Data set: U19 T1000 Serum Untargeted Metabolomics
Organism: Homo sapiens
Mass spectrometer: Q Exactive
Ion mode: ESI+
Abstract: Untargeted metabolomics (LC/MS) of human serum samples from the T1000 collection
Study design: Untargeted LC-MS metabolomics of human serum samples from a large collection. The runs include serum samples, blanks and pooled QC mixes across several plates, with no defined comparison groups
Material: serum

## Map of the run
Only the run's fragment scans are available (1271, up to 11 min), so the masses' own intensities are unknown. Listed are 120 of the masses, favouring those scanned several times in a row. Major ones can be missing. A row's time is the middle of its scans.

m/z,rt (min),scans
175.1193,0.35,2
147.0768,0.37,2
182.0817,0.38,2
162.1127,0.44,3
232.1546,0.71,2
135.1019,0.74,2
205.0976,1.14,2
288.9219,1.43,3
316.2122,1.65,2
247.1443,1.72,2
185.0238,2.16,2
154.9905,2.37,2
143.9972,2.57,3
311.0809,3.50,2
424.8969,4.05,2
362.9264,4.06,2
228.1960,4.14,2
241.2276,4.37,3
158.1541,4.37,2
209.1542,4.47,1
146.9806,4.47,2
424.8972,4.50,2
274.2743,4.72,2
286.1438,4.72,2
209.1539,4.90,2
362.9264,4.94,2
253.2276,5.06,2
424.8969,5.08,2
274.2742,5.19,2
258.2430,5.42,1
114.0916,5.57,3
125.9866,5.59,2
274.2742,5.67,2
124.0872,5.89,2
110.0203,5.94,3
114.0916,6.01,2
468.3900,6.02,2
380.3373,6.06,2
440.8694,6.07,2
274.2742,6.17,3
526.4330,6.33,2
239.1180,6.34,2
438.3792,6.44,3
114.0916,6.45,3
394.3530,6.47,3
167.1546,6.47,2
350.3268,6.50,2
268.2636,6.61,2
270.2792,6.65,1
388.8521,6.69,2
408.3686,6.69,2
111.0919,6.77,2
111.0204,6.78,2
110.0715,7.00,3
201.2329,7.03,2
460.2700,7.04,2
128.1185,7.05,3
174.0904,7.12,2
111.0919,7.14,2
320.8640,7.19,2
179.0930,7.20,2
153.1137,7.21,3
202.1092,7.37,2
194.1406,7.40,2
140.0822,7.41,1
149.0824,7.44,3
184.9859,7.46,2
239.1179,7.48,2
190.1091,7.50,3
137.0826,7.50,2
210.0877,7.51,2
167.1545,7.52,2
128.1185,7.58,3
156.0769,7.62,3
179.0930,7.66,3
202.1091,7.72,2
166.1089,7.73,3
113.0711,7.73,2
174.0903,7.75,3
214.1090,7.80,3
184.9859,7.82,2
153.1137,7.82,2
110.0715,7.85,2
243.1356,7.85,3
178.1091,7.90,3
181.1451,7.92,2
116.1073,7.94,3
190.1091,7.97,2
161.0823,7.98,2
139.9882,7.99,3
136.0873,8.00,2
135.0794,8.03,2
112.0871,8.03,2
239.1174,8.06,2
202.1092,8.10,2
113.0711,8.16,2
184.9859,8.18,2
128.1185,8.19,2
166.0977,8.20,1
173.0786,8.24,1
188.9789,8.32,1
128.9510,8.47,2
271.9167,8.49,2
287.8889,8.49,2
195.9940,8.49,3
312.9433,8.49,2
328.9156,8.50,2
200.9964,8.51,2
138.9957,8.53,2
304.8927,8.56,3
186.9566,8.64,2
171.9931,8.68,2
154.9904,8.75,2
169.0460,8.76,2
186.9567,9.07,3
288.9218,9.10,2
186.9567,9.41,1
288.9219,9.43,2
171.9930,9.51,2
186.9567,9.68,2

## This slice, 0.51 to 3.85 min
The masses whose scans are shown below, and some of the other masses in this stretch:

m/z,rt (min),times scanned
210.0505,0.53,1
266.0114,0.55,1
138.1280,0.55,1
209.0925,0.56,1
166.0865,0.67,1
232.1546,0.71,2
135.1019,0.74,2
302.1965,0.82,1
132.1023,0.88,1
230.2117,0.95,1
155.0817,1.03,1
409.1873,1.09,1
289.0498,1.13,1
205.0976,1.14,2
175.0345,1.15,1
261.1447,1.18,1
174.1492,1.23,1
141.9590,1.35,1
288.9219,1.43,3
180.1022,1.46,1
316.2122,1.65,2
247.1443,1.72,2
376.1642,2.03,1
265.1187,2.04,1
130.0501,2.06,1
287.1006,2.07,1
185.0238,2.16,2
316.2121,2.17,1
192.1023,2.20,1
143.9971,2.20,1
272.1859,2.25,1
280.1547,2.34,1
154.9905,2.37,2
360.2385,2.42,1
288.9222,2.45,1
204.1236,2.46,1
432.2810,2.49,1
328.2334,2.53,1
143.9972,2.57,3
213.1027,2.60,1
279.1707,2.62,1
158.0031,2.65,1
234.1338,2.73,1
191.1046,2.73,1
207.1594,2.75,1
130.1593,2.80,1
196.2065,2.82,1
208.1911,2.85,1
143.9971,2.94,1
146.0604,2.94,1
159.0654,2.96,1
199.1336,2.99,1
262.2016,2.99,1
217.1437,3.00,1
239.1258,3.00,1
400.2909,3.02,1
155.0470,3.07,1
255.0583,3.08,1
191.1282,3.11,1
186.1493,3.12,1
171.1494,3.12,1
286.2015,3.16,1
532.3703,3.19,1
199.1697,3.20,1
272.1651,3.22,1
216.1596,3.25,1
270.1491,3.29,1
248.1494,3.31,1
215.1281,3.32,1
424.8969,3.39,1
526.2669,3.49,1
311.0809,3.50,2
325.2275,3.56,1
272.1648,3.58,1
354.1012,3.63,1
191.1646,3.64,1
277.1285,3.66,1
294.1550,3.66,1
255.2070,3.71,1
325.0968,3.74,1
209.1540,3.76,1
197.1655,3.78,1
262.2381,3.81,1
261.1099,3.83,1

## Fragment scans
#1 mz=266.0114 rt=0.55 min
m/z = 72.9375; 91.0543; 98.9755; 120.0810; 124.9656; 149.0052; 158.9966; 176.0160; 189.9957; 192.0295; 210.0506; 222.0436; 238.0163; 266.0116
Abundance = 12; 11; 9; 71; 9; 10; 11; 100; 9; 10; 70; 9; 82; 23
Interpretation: Losses from the precursor: CO to 238.0163. Small ions: 91.0543 C7H7+.

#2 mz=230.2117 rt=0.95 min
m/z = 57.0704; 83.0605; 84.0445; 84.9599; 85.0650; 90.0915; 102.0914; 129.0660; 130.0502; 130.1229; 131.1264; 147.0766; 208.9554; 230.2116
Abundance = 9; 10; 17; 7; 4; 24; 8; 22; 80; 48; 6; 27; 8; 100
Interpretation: Best ion formula, uncertain: C13H28NO2+.

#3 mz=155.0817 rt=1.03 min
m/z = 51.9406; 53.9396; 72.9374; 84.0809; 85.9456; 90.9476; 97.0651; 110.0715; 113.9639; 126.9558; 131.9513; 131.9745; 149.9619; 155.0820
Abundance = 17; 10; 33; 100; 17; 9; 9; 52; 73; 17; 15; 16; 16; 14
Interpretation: Likely formula C7H10N2O2 ([M+H]+, ion C7H11N2O2+). Some main peaks are unassigned, so the spectrum may be mixed.

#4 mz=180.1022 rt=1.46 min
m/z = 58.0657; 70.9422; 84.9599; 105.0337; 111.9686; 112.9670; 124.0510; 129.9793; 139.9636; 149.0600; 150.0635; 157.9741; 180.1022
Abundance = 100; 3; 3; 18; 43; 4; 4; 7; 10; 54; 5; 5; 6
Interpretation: Likely formula C10H13NO2 ([M+H]+, ion C10H14NO2+). Likely class: Benzene and substituted derivatives.
Peaks:
58.0657 C3H8N+
105.0337 C7H5O+ (loss of C3H9NO)
149.0600 C9H9O2+ (loss of CH5N)
180.1022 C10H14NO2+ precursor
Ranked candidates for C10H13NO2 [M+H]+:
2-(methylamino)ethyl benzoate, CNCCOC(=O)c1ccccc1: 9%
N-(2-hydroxyethyl)-N-methylbenzamide, CN(CCO)C(=O)c1ccccc1: 5%
something else: 86%

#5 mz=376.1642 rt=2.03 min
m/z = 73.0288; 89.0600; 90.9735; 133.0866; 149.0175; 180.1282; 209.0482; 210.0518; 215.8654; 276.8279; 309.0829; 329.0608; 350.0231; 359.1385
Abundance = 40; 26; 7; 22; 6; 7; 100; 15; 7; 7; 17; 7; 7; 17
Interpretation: Losses from the precursor: NH3 to 359.1385. Small ions: 133.0866 C6H13O3+, 89.0600 C4H9O2+, 73.0288 C3H5O2+. Commonly read as 133.0866 (polyethylene glycol unit), 89.0600 (polyethylene glycol unit), though other structures fit.

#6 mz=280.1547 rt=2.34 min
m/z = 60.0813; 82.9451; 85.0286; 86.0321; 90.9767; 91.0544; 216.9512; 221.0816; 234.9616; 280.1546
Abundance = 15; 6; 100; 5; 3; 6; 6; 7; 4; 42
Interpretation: Level 2: Phenylacetyl-carnitine | C15H22NO4 | [M]+ | C[N+](C)(C)CC(CC(=O)O)OC(=O)Cc1ccccc1.
Peaks:
60.0813 C3H10N+ protonated trimethylamine
85.0286 C4H5O2+ acylcarnitine marker
91.0544 C7H7+ benzyl/tropylium
221.0816 C12H13O4+ (piece *CC(CC(=O)O)OC(=O)Cc1ccccc1)
280.1546 C15H22NO4+ precursor

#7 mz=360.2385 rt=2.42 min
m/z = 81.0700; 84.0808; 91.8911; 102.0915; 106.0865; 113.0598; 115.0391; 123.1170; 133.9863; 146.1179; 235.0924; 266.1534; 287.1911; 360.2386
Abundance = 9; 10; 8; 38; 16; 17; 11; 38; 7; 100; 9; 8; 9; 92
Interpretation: Likely formula C18H33NO6 ([M+H]+, ion C18H34NO6+).
Peaks:
81.0700 C6H9+
84.0808 C5H10N+
102.0915 C5H12NO+
106.0865 C4H12NO2+
113.0598 C6H9O2+
115.0391 C5H7O3+
123.1170 C9H15+
146.1179 C7H16NO2+
360.2386 C18H34NO6+ precursor
Ranked candidates for C18H33NO6 [M+H]+:
COC(=O)CCC(=O)OC1CC(C)(C)N(OCC(C)(C)O)C(C)(C)C1: 4%
CC(C)(O)CON1C(C)(C)CC(OC(=O)CCCC(=O)O)CC1(C)C: 3%
CC1(C)CC(O)CC(C)(C)N1CCOCCOC(=O)CCCC(=O)O (in silico): 3%
something else: 90%

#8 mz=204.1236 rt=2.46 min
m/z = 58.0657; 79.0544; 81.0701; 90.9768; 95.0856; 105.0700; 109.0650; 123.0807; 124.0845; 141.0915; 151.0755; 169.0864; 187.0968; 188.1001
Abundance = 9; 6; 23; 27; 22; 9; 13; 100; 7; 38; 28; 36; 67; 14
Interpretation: The ion is C9H18NO4+.
Peaks:
79.0544 C6H7+
81.0701 C6H9+
95.0856 C7H11+
105.0700 C8H9+
109.0650 C7H9O+
123.0807 C8H11O+
141.0915 C8H13O2+ (loss of CH5NO2)
151.0755 C9H11O2+ (loss of 2 H2O + NH3)
169.0864 C9H13O3+ (loss of H2O + NH3)
187.0968 C9H15O4+ (loss of NH3)

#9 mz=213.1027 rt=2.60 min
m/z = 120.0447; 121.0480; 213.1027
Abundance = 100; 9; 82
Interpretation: Likely formula C13H12N2O ([M+H]+, ion C13H13N2O+). Likely class: Benzene and substituted derivatives.
Peaks:
120.0447 C7H6NO+ (loss of C6H7N)
213.1027 C13H13N2O+ precursor
Ranked candidates for C13H12N2O [M+H]+:
bis(4-aminophenyl)methanone, Nc1ccc(C(=O)c2ccc(N)cc2)cc1: 48%
something else: 52%

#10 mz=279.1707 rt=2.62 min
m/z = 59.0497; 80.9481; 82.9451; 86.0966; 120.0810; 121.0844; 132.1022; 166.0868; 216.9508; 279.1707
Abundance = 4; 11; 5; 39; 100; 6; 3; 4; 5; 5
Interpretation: Tentatively H-Phe-Leu-OH, CC(C)CC(NC(=O)C(N)Cc1ccccc1)C(=O)O or a related isomer (C15H22N2O3, [M+H]+).
Peaks:
59.0497 C3H7O+
86.0966 C5H12N+
120.0810 C8H10N+
279.1707 C15H23N2O3+ precursor

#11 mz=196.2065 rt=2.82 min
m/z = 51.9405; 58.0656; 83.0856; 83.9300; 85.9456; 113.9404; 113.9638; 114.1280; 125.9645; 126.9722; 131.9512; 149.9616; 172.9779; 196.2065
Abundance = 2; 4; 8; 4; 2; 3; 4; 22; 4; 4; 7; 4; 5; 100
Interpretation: [M+H]+ of C13H25N, probably N,N-Dicyclohexylmethylamine, CN(C1CCCCC1)C1CCCCC1.

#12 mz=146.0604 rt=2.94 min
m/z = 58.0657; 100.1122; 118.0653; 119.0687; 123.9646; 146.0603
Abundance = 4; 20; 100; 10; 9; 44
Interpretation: The ion is C9H8NO+.
Peaks:
118.0653 C8H8N+ (loss of CO)
146.0603 C9H8NO+ precursor

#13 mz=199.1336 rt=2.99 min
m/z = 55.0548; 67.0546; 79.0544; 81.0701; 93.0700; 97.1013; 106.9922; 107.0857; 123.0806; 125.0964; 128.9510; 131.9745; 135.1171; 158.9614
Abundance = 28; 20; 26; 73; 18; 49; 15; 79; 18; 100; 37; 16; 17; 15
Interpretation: The ion is C11H19O3+.
Peaks:
55.0548 C4H7+
67.0546 C5H7+
79.0544 C6H7+
81.0701 C6H9+
93.0700 C7H9+
97.1013 C7H13+
107.0857 C8H11+ (loss of C3H8O3)
123.0806 C8H11O+ (loss of C3H8O2)
125.0964 C8H13O+ (loss of C3H6O2)
135.1171 C10H15+ (loss of CH2O2 + H2O)

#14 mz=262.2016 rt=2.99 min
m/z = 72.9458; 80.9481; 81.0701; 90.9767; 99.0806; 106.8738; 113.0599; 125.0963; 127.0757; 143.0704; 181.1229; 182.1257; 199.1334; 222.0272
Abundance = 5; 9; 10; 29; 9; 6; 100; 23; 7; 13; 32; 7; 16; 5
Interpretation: Best ion formula, uncertain: C13H28NO4+.
Peaks:
81.0701 C6H9+
99.0806 C6H11O+
113.0599 C6H9O2+
125.0963 C8H13O+
127.0757 C7H11O2+
143.0704 C7H11O3+
181.1229 C11H17O2+
199.1334 C11H19O3+

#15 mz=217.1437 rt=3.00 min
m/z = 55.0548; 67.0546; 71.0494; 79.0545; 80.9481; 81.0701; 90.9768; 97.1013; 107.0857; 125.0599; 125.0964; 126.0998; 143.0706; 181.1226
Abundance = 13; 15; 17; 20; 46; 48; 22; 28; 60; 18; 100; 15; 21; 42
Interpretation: Likely formula C11H20O4 ([M+H]+, ion C11H21O4+). Likely class: Oxolanes.
Peaks:
55.0548 C4H7+
67.0546 C5H7+
71.0494 C4H7O+
79.0545 C6H7+
81.0701 C6H9+
97.1013 C7H13+
107.0857 C8H11+
125.0964 C8H13O+ (loss of C3H8O3)
143.0706 C7H11O3+ (loss of C4H10O)
181.1226 C11H17O2+ (loss of 2 H2O)
Ranked candidates for C11H20O4 [M+H]+:
CCC(O)CC1CCC(C(C)C(=O)O)O1: 21%
CC(O)C(C)C1CCC(C(C)C(=O)O)O1 (in silico): 9%
4,6-dihydroxy-3,5,7,8-tetramethyloxocan-2-one, CC1OC(=O)C(C)C(O)C(C)C(O)C1C: 5%
4-hydroxy-7-[(2R)-2-hydroxybutyl]-3-methyloxepan-2-one, CCC(O)CC1CCC(O)C(C)C(=O)O1: 3%
something else: 62%

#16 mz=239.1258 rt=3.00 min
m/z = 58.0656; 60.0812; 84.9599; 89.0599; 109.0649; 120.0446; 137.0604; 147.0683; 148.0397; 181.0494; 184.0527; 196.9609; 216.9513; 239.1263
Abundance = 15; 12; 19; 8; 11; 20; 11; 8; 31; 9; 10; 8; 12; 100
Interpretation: Elutes with scan 15, and the two masses fit one molecule, C11H20O4, as [M+H]+ there and [M+Na]+ here. So this ion is probably C11H20NaO4+.

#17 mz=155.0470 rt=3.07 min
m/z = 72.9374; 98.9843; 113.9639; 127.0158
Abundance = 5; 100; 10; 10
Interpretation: The ion is C4H12O4P+. May be an in-source fragment.
Peaks:
98.9843 H4O4P+ (loss of C4H8)
127.0158 C2H8O4P+ (loss of C2H4)

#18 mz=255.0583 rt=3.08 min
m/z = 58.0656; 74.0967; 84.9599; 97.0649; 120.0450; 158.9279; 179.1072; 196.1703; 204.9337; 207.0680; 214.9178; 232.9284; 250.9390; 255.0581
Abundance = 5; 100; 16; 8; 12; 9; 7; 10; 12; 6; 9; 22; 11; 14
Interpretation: Small ions: 58.0656 C3H8N+.

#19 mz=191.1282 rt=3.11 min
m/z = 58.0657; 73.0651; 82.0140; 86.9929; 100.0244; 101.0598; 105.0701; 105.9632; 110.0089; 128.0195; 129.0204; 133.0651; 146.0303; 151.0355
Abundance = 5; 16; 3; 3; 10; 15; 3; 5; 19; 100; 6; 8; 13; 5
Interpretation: Best ion formula, uncertain: C9H19O4+. This spectrum alone may not be enough to confirm it. Some main peaks are unassigned, so the spectrum may be mixed.

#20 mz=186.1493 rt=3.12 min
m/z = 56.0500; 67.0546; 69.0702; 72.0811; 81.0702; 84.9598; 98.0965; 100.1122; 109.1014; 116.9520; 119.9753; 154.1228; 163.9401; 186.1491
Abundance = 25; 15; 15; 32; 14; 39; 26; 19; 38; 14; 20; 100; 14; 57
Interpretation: Likely formula C10H19NO2 ([M+H]+, ion C10H20NO2+).
Peaks:
56.0500 C3H6N+
67.0546 C5H7+
69.0702 C5H9+
72.0811 C4H10N+
81.0702 C6H9+
98.0965 C6H12N+ (loss of C4H8O2)
100.1122 C6H14N+ (loss of C4H6O2)
109.1014 C8H13+ (loss of C2H7NO2)
154.1228 C9H16NO+ (loss of CH4O)
186.1491 C10H20NO2+ precursor
Ranked candidates for C10H19NO2 [M+H]+:
methyl 2-[1-(aminomethyl)cyclohexyl]acetate, COC(=O)CC1(CN)CCCCC1: 23%
something else: 77%

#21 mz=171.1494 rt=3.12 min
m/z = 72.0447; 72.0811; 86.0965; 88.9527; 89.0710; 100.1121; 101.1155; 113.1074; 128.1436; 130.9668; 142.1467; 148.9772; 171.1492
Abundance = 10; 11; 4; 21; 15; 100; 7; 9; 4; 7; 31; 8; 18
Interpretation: Likely formula C9H18N2O ([M+H]+, ion C9H19N2O+).
Peaks:
72.0447 C3H6NO+ (loss of C6H13N)
72.0811 C4H10N+ (loss of C5H9NO)
86.0965 C5H12N+ (loss of C4H7NO)
89.0710 C3H9N2O+ (loss of C6H10)
100.1121 C6H14N+ (loss of C3H5NO)
113.1074 C6H13N2+ (loss of C3H6O)
128.1436 C8H18N+ (loss of HNCO)
171.1492 C9H19N2O+ precursor

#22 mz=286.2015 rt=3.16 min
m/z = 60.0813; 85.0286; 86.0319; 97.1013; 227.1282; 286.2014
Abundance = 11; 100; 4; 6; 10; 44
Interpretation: CAR 8:1, C15H27NO4, [M+H]+; acylcarnitine by its class-specific fragments.
Peaks:
60.0813 C3H10N+
85.0286 C4H5O2+
97.1013 C7H13+
227.1282 C12H19O4+ (loss of C3H9N)
286.2014 C15H28NO4+ precursor

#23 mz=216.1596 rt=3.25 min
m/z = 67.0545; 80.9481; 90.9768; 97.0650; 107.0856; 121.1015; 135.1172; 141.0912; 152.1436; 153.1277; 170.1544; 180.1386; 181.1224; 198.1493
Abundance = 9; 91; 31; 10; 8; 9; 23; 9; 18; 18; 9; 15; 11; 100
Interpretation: The ion is C11H22NO3+.
Peaks:
67.0545 C5H7+
97.0650 C6H9O+
107.0856 C8H11+
121.1015 C9H13+
135.1172 C10H15+
141.0912 C8H13O2+ (loss of C3H9NO)
152.1436 C10H18N+ (loss of CH2O2 + H2O)
153.1277 C10H17O+ (loss of CH5NO2)
170.1544 C10H20NO+ (loss of CH2O2)
180.1386 C11H18NO+ (loss of 2 H2O)
181.1224 C11H17O2+ (loss of H2O + NH3)
198.1493 C11H20NO2+ (loss of H2O)

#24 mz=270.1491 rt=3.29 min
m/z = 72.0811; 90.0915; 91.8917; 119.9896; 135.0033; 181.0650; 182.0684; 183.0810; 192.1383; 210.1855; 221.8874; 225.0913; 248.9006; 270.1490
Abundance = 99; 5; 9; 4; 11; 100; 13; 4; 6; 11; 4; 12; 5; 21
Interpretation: Likely formula C17H19NO2 ([M+H]+, ion C17H20NO2+).
Peaks:
72.0811 C4H10N+
90.0915 C4H12NO+
181.0650 C13H9O+ (loss of C4H11NO)
225.0913 C15H13O2+ (loss of C2H7N)
270.1490 C17H20NO2+ precursor
Ranked candidates for C17H19NO2 [M+H]+:
CC(OC(=O)c1ccc(-c2ccccc2)cc1)N(C)C (in silico): 7%
CN(C)CCOC(=O)c1ccc(-c2ccccc2)cc1 (in silico): 4%
something else: 89%

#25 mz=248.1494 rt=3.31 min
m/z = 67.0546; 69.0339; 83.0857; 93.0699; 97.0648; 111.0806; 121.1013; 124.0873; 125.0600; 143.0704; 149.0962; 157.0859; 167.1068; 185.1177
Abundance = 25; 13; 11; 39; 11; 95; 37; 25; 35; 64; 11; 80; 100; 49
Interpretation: Likely formula C11H18O5 ([M+NH4]+, ion C11H22NO5+).
Peaks:
67.0546 C5H7+
69.0339 C4H5O+
83.0857 C6H11+
93.0699 C7H9+
97.0648 C6H9O+
111.0806 C7H11O+
121.1013 C9H13+
125.0600 C7H9O2+
143.0704 C7H11O3+
149.0962 C10H13O+
157.0859 C8H13O3+ (loss of C3H9NO2)
167.1068 C10H15O2+
185.1177 C10H17O3+ (loss of CH5NO2)
Ranked candidates for C11H18O5 [M+NH4]+:
CC(CC1CCC(C(C)C(=O)O)O1)OC=O (in silico): 10%
CCC(C(=O)O)C1CCC(C(C)C(=O)O)O1 (in silico): 9%
something else: 81%

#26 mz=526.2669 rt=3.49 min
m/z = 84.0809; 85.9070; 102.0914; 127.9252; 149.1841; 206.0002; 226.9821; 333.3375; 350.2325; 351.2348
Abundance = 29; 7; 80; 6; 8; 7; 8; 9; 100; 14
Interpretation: Small ions: 102.0914 C5H12NO+, 84.0809 C5H10N+. Commonly read as 84.0809 (lysine or pipecolate immonium), though other structures fit.

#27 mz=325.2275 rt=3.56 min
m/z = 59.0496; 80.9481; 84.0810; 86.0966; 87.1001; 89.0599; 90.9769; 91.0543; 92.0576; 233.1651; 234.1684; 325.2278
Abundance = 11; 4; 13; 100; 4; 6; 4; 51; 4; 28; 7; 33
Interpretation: [M]+ of C21H29N2O, probably Denatonium, CC[N+](CC)(CC(=O)Nc1c(C)cccc1C)Cc1ccccc1. Likely class: Carboxylic acids and derivatives.
Peaks:
59.0496 C3H7O+
84.0810 C5H10N+
86.0966 C5H12N+
91.0543 C7H7+ benzyl/tropylium
233.1651 C14H21N2O+ (loss of C7H8)
325.2278 C21H29N2O+ precursor
Ranked candidates for C21H29N2O [M]+:
Denatonium, CC[N+](CC)(CC(=O)Nc1c(C)cccc1C)Cc1ccccc1: 88%
something else: 12%

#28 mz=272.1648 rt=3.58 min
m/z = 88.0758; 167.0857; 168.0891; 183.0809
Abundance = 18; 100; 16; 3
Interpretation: Level 2: Diphenhydramine-N-oxide | C17H21NO2 | [M+H]+ | C[N+](C)([O-])CCOC(c1ccccc1)c1ccccc1 No standard was run, so an isomer is possible.
Peaks:
88.0758 C4H10NO+ (piece *CC[N+](C)(C)[O-])
167.0857 C13H11+ (piece *C(c1ccccc1)c1ccccc1)

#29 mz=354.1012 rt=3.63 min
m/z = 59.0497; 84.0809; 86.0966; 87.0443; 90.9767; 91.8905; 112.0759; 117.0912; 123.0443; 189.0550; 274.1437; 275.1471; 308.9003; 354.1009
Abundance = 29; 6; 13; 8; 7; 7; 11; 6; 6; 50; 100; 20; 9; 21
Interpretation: Likely formula C16H19NO6S ([M+H]+, ion C16H20NO6S+).
Peaks:
59.0497 C3H7O+
84.0809 C5H10N+
86.0966 C5H12N+
87.0443 C4H7O2+
112.0759 C6H10NO+
117.0912 C6H13O2+
123.0443 C7H7O2+
189.0550 C11H9O3+
274.1437 C16H20NO3+ (loss of SO3)
354.1009 C16H20NO6S+ precursor
Ranked candidates for C16H19NO6S [M+H]+:
O=C(C=CC=Cc1ccc(O)c(OS(=O)(=O)O)c1)N1CCCCC1 (in silico): 11%
O=C(C=CC=Cc1ccc(OS(=O)(=O)O)c(O)c1)N1CCCCC1 (in silico): 9%
something else: 80%

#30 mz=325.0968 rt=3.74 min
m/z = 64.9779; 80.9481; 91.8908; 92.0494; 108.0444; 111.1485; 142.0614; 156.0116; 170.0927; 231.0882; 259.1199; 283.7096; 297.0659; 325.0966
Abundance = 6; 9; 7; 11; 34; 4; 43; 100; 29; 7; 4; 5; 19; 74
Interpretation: Likely formula C13H16N4O4S ([M+H]+, ion C13H17N4O4S+).
Peaks:
92.0494 C6H6N+
108.0444 C6H6NO+
142.0614 C5H8N3O2+
156.0116 C6H6NO2S+
170.0927 C7H12N3O2+
231.0882 C11H11N4O2+ (loss of C2H6O2S)
259.1199 C13H15N4O2+ (loss of H2O2S)
297.0659 C11H13N4O4S+ (loss of C2H4)
325.0966 C13H17N4O4S+ precursor
Ranked candidates for C13H16N4O4S [M+H]+:
CCOc1nc(NS(=O)(=O)c2ccc(N)cc2)cc(OC)n1 (in silico): 9%
CCOc1cc(NS(=O)(=O)c2ccc(N)cc2)nc(OC)n1 (in silico): 5%
CCOc1cc(OC)nc(NS(=O)(=O)c2ccc(N)cc2)n1 (in silico): 3%
something else: 83%

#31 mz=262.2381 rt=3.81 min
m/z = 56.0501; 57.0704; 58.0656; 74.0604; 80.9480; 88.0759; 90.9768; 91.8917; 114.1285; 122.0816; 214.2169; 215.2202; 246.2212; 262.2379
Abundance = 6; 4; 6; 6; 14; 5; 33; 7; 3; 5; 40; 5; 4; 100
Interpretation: The ion is C14H32NO3+.
Peaks:
56.0501 C3H6N+
57.0704 C4H9+
58.0656 C3H8N+
74.0604 C3H8NO+
88.0759 C4H10NO+
114.1285 C7H16N+
122.0816 C4H12NO3+
214.2169 C13H28NO+ (loss of CH4O2)
262.2379 C14H32NO3+ precursor
Ranked candidates for C14H32NO3 [M]+:
CCCCCCCCCC[N+](O)(CCO)CCO (in silico): 15%
something else: 85%

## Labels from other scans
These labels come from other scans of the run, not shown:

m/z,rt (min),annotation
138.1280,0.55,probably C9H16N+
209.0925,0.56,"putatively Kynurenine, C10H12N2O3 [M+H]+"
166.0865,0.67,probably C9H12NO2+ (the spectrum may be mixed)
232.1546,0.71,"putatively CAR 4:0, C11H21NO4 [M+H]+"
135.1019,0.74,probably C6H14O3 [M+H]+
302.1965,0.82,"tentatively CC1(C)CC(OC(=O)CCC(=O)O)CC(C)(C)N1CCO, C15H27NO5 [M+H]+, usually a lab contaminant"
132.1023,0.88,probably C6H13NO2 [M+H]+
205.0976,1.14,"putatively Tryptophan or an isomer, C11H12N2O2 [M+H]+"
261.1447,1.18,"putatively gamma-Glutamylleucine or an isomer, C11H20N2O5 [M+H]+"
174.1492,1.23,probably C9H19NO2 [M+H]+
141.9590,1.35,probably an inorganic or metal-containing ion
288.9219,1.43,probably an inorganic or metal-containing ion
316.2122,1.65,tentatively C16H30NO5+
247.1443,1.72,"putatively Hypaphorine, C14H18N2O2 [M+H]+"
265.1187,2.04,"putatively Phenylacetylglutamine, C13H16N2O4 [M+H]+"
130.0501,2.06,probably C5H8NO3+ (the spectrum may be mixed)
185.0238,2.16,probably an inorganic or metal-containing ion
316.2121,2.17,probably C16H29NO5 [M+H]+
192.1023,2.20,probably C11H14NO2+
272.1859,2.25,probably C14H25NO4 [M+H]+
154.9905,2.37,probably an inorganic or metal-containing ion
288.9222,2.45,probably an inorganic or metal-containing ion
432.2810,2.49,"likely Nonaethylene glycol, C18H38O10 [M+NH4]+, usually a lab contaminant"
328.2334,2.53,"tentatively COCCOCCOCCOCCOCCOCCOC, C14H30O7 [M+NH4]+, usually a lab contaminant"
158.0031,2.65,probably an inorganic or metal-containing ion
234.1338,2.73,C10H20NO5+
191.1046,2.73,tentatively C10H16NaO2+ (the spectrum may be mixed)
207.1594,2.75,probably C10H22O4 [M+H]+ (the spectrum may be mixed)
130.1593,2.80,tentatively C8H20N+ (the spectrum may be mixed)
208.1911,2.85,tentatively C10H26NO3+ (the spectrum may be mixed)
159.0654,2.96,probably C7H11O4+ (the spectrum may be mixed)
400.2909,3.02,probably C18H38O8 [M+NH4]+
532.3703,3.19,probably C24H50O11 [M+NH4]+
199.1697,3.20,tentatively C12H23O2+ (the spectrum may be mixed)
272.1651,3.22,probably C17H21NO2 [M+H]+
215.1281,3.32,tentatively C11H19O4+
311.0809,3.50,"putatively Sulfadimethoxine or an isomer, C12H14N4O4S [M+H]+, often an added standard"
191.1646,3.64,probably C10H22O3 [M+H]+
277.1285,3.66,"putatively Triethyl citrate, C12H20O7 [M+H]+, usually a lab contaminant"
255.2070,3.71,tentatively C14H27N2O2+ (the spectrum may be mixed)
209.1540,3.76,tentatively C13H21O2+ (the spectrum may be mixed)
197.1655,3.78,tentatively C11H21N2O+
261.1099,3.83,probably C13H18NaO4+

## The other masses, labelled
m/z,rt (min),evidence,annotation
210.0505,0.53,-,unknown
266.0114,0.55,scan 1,unknown
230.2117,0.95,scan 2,tentatively C13H28NO2+
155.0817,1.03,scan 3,probably C7H10N2O2 [M+H]+ (the spectrum may be mixed)
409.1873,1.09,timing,probably [2M+H]+ of the molecule that gives 205.0976 (putatively Tryptophan or an isomer)
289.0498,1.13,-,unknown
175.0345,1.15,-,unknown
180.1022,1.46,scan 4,probably C10H13NO2 [M+H]+
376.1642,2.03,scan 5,unknown
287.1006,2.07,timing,probably [M+Na]+ of the molecule that gives 265.1187 (putatively Phenylacetylglutamine)
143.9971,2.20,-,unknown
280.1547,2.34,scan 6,"putatively Phenylacetyl-carnitine, C15H22NO4 [M]+"
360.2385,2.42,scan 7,probably C18H33NO6 [M+H]+
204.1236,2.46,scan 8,C9H18NO4+
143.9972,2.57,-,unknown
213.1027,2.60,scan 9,probably C13H12N2O [M+H]+
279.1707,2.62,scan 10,"tentatively H-Phe-Leu-OH or an isomer, C15H22N2O3 [M+H]+"
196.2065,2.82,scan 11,"likely N,N-Dicyclohexylmethylamine, C13H25N [M+H]+, usually a lab contaminant"
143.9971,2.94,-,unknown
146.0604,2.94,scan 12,C9H8NO+
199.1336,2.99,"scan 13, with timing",probably [M+H-H2O]+ of the molecule that gives 217.1437 (C11H20O4)
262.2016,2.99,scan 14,tentatively C13H28NO4+
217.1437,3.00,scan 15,probably C11H20O4 [M+H]+
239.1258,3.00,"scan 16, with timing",probably [M+Na]+ of the molecule that gives 217.1437 (C11H20O4)
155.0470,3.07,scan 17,C4H12O4P+
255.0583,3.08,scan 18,unknown
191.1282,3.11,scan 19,tentatively C9H19O4+ (the spectrum may be mixed)
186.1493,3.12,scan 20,probably C10H19NO2 [M+H]+
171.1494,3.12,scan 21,probably C9H18N2O [M+H]+
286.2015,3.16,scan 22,"CAR 8:1, C15H27NO4 [M+H]+"
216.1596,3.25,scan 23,C11H22NO3+
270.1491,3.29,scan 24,probably C17H19NO2 [M+H]+
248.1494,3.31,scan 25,probably C11H18O5 [M+NH4]+
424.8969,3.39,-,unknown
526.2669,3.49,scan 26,unknown
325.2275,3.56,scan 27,"likely Denatonium, C21H29N2O [M]+, usually a lab contaminant"
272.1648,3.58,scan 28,"putatively Diphenhydramine-N-oxide, C17H21NO2 [M+H]+"
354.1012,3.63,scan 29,probably C16H19NO6S [M+H]+
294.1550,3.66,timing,"probably [M+NH4]+ of the molecule that gives 277.1285 (putatively Triethyl citrate), usually a lab contaminant"
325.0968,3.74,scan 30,probably C13H16N4O4S [M+H]+
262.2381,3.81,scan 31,C14H32NO3+

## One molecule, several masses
- At 1.14 min, 2 masses probably come from one molecule, putatively Tryptophan or an isomer (C11H12N2O2): 205.0976 [M+H]+ and 409.1873 [2M+H]+.
- At 2.04 min, 2 masses probably come from one molecule, putatively Phenylacetylglutamine (C13H16N2O4): 265.1187 [M+H]+ and 287.1006 [M+Na]+.
- At 3.00 min, 3 masses probably come from one molecule, C11H20O4: 217.1437 [M+H]+, 239.1258 [M+Na]+ and 199.1336 [M+H-H2O]+.
- At 3.66 min, 2 masses probably come from one molecule, putatively Triethyl citrate (C12H20O7), usually a lab contaminant: 277.1285 [M+H]+ and 294.1550 [M+NH4]+.